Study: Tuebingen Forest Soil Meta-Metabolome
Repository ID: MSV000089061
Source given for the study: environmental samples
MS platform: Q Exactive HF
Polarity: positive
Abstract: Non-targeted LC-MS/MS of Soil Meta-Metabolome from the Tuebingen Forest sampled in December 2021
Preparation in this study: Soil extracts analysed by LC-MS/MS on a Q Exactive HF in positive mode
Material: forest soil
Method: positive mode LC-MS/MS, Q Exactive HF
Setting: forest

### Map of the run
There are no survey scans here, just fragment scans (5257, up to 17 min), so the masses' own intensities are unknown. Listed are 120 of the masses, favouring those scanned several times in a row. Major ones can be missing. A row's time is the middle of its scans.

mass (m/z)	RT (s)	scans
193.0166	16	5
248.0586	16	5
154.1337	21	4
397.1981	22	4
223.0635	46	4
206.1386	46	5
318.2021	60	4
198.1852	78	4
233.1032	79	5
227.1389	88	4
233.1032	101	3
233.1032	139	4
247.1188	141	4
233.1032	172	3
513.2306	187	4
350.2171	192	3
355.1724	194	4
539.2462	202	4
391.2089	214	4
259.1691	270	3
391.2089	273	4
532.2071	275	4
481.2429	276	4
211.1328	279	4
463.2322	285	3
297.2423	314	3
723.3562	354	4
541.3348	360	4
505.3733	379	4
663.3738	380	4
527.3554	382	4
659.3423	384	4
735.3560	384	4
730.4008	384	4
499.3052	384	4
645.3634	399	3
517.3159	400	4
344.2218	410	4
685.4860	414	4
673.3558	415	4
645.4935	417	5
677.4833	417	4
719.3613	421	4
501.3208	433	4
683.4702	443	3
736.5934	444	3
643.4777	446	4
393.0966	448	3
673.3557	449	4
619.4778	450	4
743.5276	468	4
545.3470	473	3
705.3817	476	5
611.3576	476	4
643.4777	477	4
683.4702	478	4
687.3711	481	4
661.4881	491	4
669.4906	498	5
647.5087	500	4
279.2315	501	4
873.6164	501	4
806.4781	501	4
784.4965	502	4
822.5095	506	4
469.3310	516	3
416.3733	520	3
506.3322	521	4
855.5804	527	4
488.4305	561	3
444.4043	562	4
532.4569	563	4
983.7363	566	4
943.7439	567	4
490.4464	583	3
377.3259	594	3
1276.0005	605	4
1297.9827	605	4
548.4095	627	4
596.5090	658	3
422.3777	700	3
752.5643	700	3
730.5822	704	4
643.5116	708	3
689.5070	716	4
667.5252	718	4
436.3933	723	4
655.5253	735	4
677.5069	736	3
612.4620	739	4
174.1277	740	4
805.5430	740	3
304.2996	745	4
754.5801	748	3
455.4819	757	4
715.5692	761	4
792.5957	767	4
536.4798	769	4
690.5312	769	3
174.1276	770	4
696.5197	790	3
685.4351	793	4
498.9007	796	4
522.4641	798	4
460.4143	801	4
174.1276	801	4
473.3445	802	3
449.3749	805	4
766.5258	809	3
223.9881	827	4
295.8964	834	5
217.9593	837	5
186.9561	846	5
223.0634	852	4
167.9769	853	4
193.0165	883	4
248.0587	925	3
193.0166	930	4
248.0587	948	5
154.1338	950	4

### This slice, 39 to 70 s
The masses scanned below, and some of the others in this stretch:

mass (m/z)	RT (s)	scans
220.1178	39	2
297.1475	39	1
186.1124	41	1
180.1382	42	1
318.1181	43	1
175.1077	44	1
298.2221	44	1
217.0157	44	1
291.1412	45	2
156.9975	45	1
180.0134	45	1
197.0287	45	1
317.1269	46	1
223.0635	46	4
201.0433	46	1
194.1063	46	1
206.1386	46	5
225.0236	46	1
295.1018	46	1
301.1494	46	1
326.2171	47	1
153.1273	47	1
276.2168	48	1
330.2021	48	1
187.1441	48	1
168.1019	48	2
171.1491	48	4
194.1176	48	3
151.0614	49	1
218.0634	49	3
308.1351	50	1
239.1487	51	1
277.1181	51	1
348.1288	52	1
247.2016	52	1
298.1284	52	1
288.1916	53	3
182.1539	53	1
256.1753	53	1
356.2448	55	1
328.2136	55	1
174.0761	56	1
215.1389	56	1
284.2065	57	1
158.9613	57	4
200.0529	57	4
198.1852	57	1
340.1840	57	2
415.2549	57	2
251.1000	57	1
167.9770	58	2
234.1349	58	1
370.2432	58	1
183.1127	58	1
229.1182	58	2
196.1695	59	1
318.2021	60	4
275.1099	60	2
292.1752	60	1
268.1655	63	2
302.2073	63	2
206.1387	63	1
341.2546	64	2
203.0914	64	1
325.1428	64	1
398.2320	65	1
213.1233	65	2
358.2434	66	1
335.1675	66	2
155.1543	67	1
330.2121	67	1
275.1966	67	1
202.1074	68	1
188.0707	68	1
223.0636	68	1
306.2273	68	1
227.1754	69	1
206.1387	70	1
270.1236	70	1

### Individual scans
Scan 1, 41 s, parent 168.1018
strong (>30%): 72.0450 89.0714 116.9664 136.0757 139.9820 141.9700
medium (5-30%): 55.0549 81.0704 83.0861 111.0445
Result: Ion formula probably C9H14NO2+.
Peaks: 136.0757 C8H10NO+ (CH4O lost); 111.0445 C6H7O2+ (C3H7N lost); 83.0861 C6H11+ (C3H3NO2 lost); 81.0704 C6H9+ (C3H5NO2 lost); 72.0450 C3H6NO+ (C6H8O lost); 55.0549 C4H7+

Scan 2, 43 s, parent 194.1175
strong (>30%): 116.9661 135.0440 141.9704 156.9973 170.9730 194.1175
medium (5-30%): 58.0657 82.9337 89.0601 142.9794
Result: Ion formula probably C11H16NO2+. Much of the strong signal is not assigned to this ion.

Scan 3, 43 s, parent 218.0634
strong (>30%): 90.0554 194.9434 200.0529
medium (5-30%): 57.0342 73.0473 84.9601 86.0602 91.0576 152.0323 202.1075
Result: The ion is C6H13NNaO6+. Another ion of the same compound would help confirm this.
Peaks: 200.0529 C6H11NNaO5+ (H2O lost); 90.0554 C3H8NO2+; 86.0602 C4H8NO+; 57.0342 C3H5O+

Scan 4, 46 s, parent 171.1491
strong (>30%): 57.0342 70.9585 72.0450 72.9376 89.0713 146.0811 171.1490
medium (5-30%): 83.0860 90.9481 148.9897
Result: Likely formula C9H18N2O ([M+H]+, ion C9H19N2O+).

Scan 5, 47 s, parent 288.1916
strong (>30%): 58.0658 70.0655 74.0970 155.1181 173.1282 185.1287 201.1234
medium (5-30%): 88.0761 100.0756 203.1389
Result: Ion formula probably C13H26N3O4+. The call may need more than this one scan.
Peaks: 203.1389 C9H19N2O3+ (C4H7NO lost); 201.1234 C9H17N2O3+ (C4H9NO lost); 185.1287 C9H17N2O2+; 173.1282 C8H17N2O2+; 155.1181 C8H15N2O+; 100.0756 C5H10NO+; 88.0761 C4H10NO+; 74.0970 C4H12N+; 70.0655 C4H8N+; 58.0658 C3H8N+

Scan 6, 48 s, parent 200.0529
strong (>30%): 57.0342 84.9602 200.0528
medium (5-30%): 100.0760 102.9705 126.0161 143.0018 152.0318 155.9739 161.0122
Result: By mass alone: 100.0760 C5H10NO+.

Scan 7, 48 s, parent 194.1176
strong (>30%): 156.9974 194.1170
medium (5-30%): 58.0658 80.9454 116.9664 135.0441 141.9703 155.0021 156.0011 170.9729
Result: Ion formula probably C11H16NO2+. A better scan would help confirm this. Much of the strong signal is not assigned to this ion.

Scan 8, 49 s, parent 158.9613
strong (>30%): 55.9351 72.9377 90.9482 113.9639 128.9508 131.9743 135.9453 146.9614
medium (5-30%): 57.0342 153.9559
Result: Likely salt cluster ion.

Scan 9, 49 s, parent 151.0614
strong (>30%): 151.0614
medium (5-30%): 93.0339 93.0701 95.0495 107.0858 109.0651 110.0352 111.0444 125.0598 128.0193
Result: Ion formula probably C6H7N4O+.

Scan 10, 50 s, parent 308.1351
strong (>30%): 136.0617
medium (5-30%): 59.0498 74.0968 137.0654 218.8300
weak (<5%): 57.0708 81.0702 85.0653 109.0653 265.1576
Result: By mass alone: 136.0617 C5H6N5+, 74.0968 C4H12N+. Often a marker: 136.0617 (protonated adenine); isomers are possible. Ranked ion formulas (unconfirmed): C13H18N5O4+ 0.44.

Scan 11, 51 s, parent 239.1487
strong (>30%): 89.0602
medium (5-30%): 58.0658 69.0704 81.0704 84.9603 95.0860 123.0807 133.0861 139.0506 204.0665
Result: Likely pentaethylene glycol, OCCOCCOCCOCCOCCO (C10H22O6, [M+H]+).
Peaks: 123.0807 C8H11O+; 95.0860 C7H11+; 89.0602 C4H9O2+ (*CCOCCO); 81.0704 C6H9+; 69.0704 C5H9+
Structure candidates for C10H22O6 [M+H]+, most likely first: 0.75 pentaethylene glycol, OCCOCCOCCOCCOCCO; 0.25 other

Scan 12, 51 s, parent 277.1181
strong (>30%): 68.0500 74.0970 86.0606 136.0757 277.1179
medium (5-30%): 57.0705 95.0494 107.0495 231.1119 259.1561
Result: Likely formula C14H16N2O4 ([M+H]+, ion C14H17N2O4+).
Peaks: 277.1179 C14H17N2O4+ precursor; 136.0757 C8H10NO+; 107.0495 C7H7O+; 95.0494 C6H7O+; 86.0606 C4H8NO+; 74.0970 C4H12N+; 68.0500 C4H6N+; 57.0705 C4H9+
Structure candidates for C14H16N2O4 [M+H]+, most likely first: 0.15 cyclo(3-Hydroxy-Pro-Tyr), O=C1NC(Cc2ccc(O)cc2)C(=O)N2CC(O)CC12; 0.08 O=C1NC(Cc2ccc(O)cc2)C(=O)N2C(O)CCC12 (in silico); 0.04 O=C1NC(Cc2ccc(O)cc2)C(=O)N2CCC(O)C12 (in silico); 0.73 other

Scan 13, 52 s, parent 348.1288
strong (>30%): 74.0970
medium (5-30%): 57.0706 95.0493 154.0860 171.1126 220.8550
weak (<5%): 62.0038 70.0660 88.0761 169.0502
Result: By mass alone: 171.1126 C8H15N2O2+, 154.0860 C8H12NO2+, 95.0493 C6H7O+.

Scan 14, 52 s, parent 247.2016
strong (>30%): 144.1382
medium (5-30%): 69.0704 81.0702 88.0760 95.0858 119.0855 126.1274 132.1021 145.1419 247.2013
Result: Ranked ion formulas (unconfirmed): C12H27N2O3+ 0.60. If C12H27N2O3+: assigned product ions: 144.1382 C8H18NO+, 132.1021 C6H14NO2+, 126.1274 C8H16N+, 119.0855 C9H11+, 95.0858 C7H11+, 88.0760 C4H10NO+, 81.0702 C6H9+, 69.0704 C5H9+.

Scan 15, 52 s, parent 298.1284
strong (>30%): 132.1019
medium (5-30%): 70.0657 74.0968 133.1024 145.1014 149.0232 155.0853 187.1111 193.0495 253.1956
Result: Ion formula probably C14H20NO6+.
Peaks: 193.0495 C10H9O4+; 187.1111 C13H15O+; 155.0853 C12H11+; 149.0232 C8H5O3+; 132.1019 C6H14NO2+; 74.0968 C4H12N+; 70.0657 C4H8N+
Structure candidates for C14H19NO6 [M+H]+, most likely first: 0.20 2-[2-[bis(2-hydroxyethyl)amino]ethoxycarbonyl]benzoic acid, O=C(O)c1ccccc1C(=O)OCCN(CCO)CCO; 0.80 other

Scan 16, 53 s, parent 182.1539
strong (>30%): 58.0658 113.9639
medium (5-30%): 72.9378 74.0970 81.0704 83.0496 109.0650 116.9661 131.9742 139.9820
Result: The ion is C11H20NO+.
Peaks: 109.0650 C7H9O+ (C4H11N lost); 83.0496 C5H7O+ (C6H13N lost); 81.0704 C6H9+; 74.0970 C4H12N+; 58.0658 C3H8N+

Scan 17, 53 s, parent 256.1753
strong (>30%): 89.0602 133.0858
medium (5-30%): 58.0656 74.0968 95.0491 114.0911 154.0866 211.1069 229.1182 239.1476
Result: Comes out with scan 11, and the two masses fit one molecule, C10H22O6, as [M+H]+ there and [M+NH4]+ here. The ion is then C10H26NO6+.
Peaks: 154.0866 C8H12NO2+; 114.0911 C6H12NO+; 95.0491 C6H7O+; 89.0602 C4H9O2+; 74.0968 C4H12N+; 58.0656 C3H8N+
Structure candidates for C10H22O6 [M+NH4]+, most likely first: 0.21 pentaethylene glycol, OCCOCCOCCOCCOCCO; 0.79 other

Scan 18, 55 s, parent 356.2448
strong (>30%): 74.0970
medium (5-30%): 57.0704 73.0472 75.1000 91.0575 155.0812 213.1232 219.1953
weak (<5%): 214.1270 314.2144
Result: By mass alone: 155.0812 C7H11N2O2+, 74.0970 C4H12N+, 57.0704 C4H9+.

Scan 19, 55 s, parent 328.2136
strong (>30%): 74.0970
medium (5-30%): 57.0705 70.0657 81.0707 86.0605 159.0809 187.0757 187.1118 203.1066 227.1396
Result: By mass alone: 86.0605 C4H8NO+, 74.0970 C4H12N+.

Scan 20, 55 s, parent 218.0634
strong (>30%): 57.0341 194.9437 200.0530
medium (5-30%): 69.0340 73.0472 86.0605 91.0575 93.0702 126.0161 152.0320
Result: The ion is C6H13NNaO6+. Another ion of the same compound would help confirm this.
Peaks: 200.0530 C6H11NNaO5+ (H2O lost); 126.0161 C3H5NNaO3+ (C3H8O3 lost); 86.0605 C4H8NO+; 69.0340 C4H5O+; 57.0341 C3H5O+

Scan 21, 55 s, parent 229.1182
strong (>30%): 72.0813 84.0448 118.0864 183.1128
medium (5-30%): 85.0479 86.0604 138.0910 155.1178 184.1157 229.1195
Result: The ion is C10H17N2O4+.
Peaks: 229.1195 C10H17N2O4+ precursor; 183.1128 C9H15N2O2+ (CH2O2 lost); 155.1178 C8H15N2O+ (C2H2O3 lost); 138.0910 C8H12NO+ (C2H5NO3 lost); 118.0864 C5H12NO2+; 86.0604 C4H8NO+; 84.0448 C4H6NO+; 72.0813 C4H10N+
Structure candidates for C10H16N2O4 [M+H]+, most likely first: 0.29 Pyroglutamylvaline, CC(C)C(NC(=O)C1CCC(=O)N1)C(=O)O; 0.07 3-(3,6-dioxo-5-propan-2-ylpiperazin-2-yl)propanoic acid, CC(C)C1NC(=O)C(CCC(=O)O)NC1=O; 0.64 other

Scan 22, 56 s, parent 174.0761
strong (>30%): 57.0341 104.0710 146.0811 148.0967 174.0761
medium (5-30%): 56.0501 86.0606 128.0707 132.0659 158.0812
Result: The ion is C7H12NO4+.
Peaks: 174.0761 C7H12NO4+ precursor; 146.0811 C6H12NO3+ (CO lost); 132.0659 C5H10NO3+ (C2H2O lost); 128.0707 C6H10NO2+ (CH2O2 lost); 104.0710 C4H10NO2+ (C3H2O2 lost); 86.0606 C4H8NO+ (C3H4O3 lost); 57.0341 C3H5O+; 56.0501 C3H6N+

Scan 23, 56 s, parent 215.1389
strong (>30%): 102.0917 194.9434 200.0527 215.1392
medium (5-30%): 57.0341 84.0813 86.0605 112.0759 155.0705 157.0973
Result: Ion formula probably C10H19N2O3+.
Peaks: 215.1392 C10H19N2O3+ precursor; 157.0973 C7H13N2O2+ (C3H6O lost); 155.0705 C8H11O3+ (C2H8N2 lost); 112.0759 C6H10NO+; 102.0917 C5H12NO+; 86.0605 C4H8NO+; 84.0813 C5H10N+; 57.0341 C3H5O+

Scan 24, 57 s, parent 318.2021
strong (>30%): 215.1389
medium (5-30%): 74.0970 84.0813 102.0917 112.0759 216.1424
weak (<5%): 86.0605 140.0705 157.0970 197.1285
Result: Ranked ion formulas (unconfirmed): C14H28N3O5+ 0.76. If right, neutral C14H27N3O5, [M+H]+. If C14H28N3O5+: assigned product ions: 215.1389 C10H19N2O3+, 157.0970 C7H13N2O2+, 140.0705 C7H10NO2+, 112.0759 C6H10NO+, 102.0917 C5H12NO+, 84.0813 C5H10N+, 74.0970 C4H12N+.

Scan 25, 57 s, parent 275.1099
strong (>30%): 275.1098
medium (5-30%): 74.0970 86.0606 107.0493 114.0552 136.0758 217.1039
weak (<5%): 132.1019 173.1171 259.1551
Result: By mass alone: 173.1171 C9H17O3+, 136.0758 C8H10NO+, 132.1019 C6H14NO2+, 114.0552 C5H8NO2+, 107.0493 C7H7O+, 74.0970 C4H12N+. Often a marker: 136.0758 (tyrosine immonium); isomers are possible.

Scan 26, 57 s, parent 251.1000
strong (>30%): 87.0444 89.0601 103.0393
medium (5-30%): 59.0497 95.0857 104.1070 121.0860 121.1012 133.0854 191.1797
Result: Ion formula probably C10H16N2NaO4+. Another ion of the same compound would help confirm this.
Peaks: 104.1070 C5H14NO+; 103.0393 C4H7O3+; 95.0857 C7H11+; 89.0601 C4H9O2+; 87.0444 C4H7O2+; 59.0497 C3H7O+

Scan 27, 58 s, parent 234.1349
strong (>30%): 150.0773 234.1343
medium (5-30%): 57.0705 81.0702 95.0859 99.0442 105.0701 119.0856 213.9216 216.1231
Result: Likely formula C11H15N5O ([M+H]+, ion C11H16N5O+). A better scan would help confirm this.
Peaks: 234.1343 C11H16N5O+ precursor; 150.0773 C6H8N5+ (C5H8O lost); 105.0701 C8H9+; 95.0859 C7H11+; 81.0702 C6H9+; 57.0705 C4H9+

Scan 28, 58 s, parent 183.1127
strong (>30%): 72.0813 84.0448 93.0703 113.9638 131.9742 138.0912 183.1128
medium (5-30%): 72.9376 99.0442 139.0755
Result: Likely formula C9H14N2O2 ([M+H]+, ion C9H15N2O2+).
Peaks: 183.1128 C9H15N2O2+ precursor; 139.0755 C8H11O2+ (CH4N2 lost); 138.0912 C8H12NO+ (CH3NO lost); 99.0442 C5H7O2+ (C4H8N2 lost); 93.0703 C7H9+ (C2H6N2O2 lost); 84.0448 C4H6NO+ (C5H9NO lost); 72.0813 C4H10N+

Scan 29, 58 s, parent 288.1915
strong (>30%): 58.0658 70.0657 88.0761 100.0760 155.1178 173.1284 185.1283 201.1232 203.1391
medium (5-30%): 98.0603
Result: By mass alone: 173.1284 C8H17N2O2+, 155.1178 C8H15N2O+, 100.0760 C5H10NO+, 98.0603 C5H8NO+, 88.0761 C4H10NO+.

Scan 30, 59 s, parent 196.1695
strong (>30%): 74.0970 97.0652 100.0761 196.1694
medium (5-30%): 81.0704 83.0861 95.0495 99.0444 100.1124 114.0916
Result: The ion is C12H22NO+.
Peaks: 196.1694 C12H22NO+ precursor; 114.0916 C6H12NO+ (C6H10 lost); 100.1124 C6H14N+ (C6H8O lost); 100.0761 C5H10NO+ (C7H12 lost); 97.0652 C6H9O+ (C6H13N lost); 95.0495 C6H7O+; 83.0861 C6H11+; 81.0704 C6H9+; 74.0970 C4H12N+

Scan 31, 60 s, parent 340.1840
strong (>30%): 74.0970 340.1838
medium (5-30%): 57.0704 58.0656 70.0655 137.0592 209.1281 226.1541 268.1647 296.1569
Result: By mass alone: 70.0655 C4H8N+, 58.0656 C3H8N+.

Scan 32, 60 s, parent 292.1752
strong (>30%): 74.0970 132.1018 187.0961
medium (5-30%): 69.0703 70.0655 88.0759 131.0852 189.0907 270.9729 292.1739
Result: Ion formula probably C13H26NO6+.
Peaks: 292.1739 C13H26NO6+ precursor; 189.0907 C12H13O2+; 187.0961 C9H15O4+; 132.1018 C6H14NO2+; 88.0759 C4H10NO+; 74.0970 C4H12N+; 70.0655 C4H8N+; 69.0703 C5H9+

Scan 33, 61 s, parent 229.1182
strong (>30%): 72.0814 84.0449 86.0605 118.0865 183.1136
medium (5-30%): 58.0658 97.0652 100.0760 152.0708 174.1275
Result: Likely formula C10H16N2O4 ([M+H]+, ion C10H17N2O4+).
Peaks: 183.1136 C9H15N2O2+ (CH2O2 lost); 152.0708 C8H10NO2+ (C2H7NO2 lost); 118.0865 C5H12NO2+; 100.0760 C5H10NO+; 97.0652 C6H9O+; 86.0605 C4H8NO+; 84.0449 C4H6NO+; 72.0814 C4H10N+; 58.0658 C3H8N+
Structure candidates for C10H16N2O4 [M+H]+, most likely first: 0.20 Pyroglutamylvaline, CC(C)C(NC(=O)C1CCC(=O)N1)C(=O)O; 0.80 other

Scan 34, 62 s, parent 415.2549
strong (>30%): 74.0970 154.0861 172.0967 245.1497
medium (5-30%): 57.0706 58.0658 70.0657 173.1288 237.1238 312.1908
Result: Ion formula probably C19H35N4O6+.
Peaks: 245.1497 C11H21N2O4+; 237.1238 C12H17N2O3+; 173.1288 C8H17N2O2+; 172.0967 C8H14NO3+; 154.0861 C8H12NO2+; 74.0970 C4H12N+; 70.0657 C4H8N+; 58.0658 C3H8N+; 57.0706 C4H9+

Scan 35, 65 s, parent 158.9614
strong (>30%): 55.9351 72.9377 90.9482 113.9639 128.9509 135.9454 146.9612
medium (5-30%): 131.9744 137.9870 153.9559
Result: Likely salt cluster ion.

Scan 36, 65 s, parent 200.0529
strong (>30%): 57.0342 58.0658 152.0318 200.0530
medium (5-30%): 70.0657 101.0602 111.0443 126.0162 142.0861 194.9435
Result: By mass alone: 101.0602 C5H9O2+.

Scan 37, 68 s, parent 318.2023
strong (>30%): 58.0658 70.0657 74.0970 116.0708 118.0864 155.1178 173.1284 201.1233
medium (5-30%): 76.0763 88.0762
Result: By mass alone: 173.1284 C8H17N2O2+, 155.1178 C8H15N2O+, 118.0864 C5H12NO2+, 116.0708 C5H10NO2+, 88.0762 C4H10NO+.

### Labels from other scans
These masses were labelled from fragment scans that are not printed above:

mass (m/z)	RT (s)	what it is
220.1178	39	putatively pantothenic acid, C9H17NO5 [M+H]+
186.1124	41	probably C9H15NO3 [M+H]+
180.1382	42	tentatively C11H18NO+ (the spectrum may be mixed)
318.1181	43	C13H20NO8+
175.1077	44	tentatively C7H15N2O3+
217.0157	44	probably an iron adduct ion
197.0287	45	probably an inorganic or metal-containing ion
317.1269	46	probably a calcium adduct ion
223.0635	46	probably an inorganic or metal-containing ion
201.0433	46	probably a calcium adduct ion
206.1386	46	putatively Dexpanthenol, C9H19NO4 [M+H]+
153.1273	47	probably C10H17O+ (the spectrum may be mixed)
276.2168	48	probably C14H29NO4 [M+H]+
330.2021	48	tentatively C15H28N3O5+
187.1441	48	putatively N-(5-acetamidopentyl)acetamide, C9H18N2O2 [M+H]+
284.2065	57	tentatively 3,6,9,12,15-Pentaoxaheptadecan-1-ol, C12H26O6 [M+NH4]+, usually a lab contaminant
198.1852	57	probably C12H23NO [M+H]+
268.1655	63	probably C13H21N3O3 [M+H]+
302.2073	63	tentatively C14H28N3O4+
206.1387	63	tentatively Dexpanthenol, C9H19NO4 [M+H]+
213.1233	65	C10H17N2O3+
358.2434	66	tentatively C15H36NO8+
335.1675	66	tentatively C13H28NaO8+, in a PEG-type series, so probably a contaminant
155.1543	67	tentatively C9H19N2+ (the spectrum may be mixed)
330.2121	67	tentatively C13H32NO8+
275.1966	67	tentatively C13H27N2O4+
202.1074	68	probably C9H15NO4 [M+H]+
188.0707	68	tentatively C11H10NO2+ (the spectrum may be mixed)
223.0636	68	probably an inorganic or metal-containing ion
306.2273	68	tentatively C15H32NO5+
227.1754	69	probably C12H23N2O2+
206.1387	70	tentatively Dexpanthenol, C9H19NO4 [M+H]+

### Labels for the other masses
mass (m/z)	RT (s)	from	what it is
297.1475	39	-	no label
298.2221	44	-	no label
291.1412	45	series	probably a PEG-type polymer or detergent, one of a series with steps of C2H4O
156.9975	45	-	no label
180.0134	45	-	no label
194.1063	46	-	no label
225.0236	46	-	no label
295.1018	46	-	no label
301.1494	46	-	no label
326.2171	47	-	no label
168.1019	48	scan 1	tentatively C9H14NO2+
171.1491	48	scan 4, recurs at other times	probably C9H18N2O [M+H]+ (perhaps background, or a peak's tail)
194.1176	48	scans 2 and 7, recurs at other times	tentatively C11H16NO2+ (the spectrum may be mixed) (perhaps background, or a peak's tail)
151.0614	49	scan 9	tentatively C6H7N4O+
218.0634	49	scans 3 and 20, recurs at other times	probably C6H13NNaO6+ (perhaps background, or a peak's tail)
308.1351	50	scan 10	no label
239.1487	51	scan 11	likely pentaethylene glycol, C10H22O6 [M+H]+, usually a lab contaminant
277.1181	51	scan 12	probably C14H16N2O4 [M+H]+
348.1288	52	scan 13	no label
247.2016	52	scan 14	no label
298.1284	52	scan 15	tentatively C14H20NO6+
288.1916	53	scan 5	tentatively C13H26N3O4+
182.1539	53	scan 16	C11H20NO+
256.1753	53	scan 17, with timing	probably [M+NH4]+ of the molecule that gives 239.1487 (likely pentaethylene glycol), usually a lab contaminant
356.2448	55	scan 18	no label
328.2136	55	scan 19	no label
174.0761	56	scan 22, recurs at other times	C7H12NO4+ (perhaps background, or a peak's tail)
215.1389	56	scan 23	tentatively C10H19N2O3+
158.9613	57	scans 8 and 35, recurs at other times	probably a salt cluster ion (perhaps background, or a peak's tail)
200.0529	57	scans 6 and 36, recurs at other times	no label (perhaps background, or a peak's tail)
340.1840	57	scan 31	no label
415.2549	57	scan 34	tentatively C19H35N4O6+
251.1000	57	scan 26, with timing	probably [M+Na]+ of the molecule that gives 229.1182 (C10H16N2O4)
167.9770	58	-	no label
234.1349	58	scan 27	probably C11H15N5O [M+H]+
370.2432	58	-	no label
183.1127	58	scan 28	probably C9H14N2O2 [M+H]+
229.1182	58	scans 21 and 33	probably C10H16N2O4 [M+H]+
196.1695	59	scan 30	C12H22NO+
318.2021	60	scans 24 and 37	no label
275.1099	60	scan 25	no label
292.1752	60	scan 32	tentatively C13H26NO6+
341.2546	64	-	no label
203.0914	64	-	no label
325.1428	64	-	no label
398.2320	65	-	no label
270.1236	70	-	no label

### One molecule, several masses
- At 51 s, 2 masses probably come from one molecule, likely pentaethylene glycol (C10H22O6), usually a lab contaminant: 239.1487 [M+H]+ and 256.1753 [M+NH4]+.
- At 58 s, 2 masses probably come from one molecule, C10H16N2O4: 229.1182 [M+H]+ and 251.1000 [M+Na]+.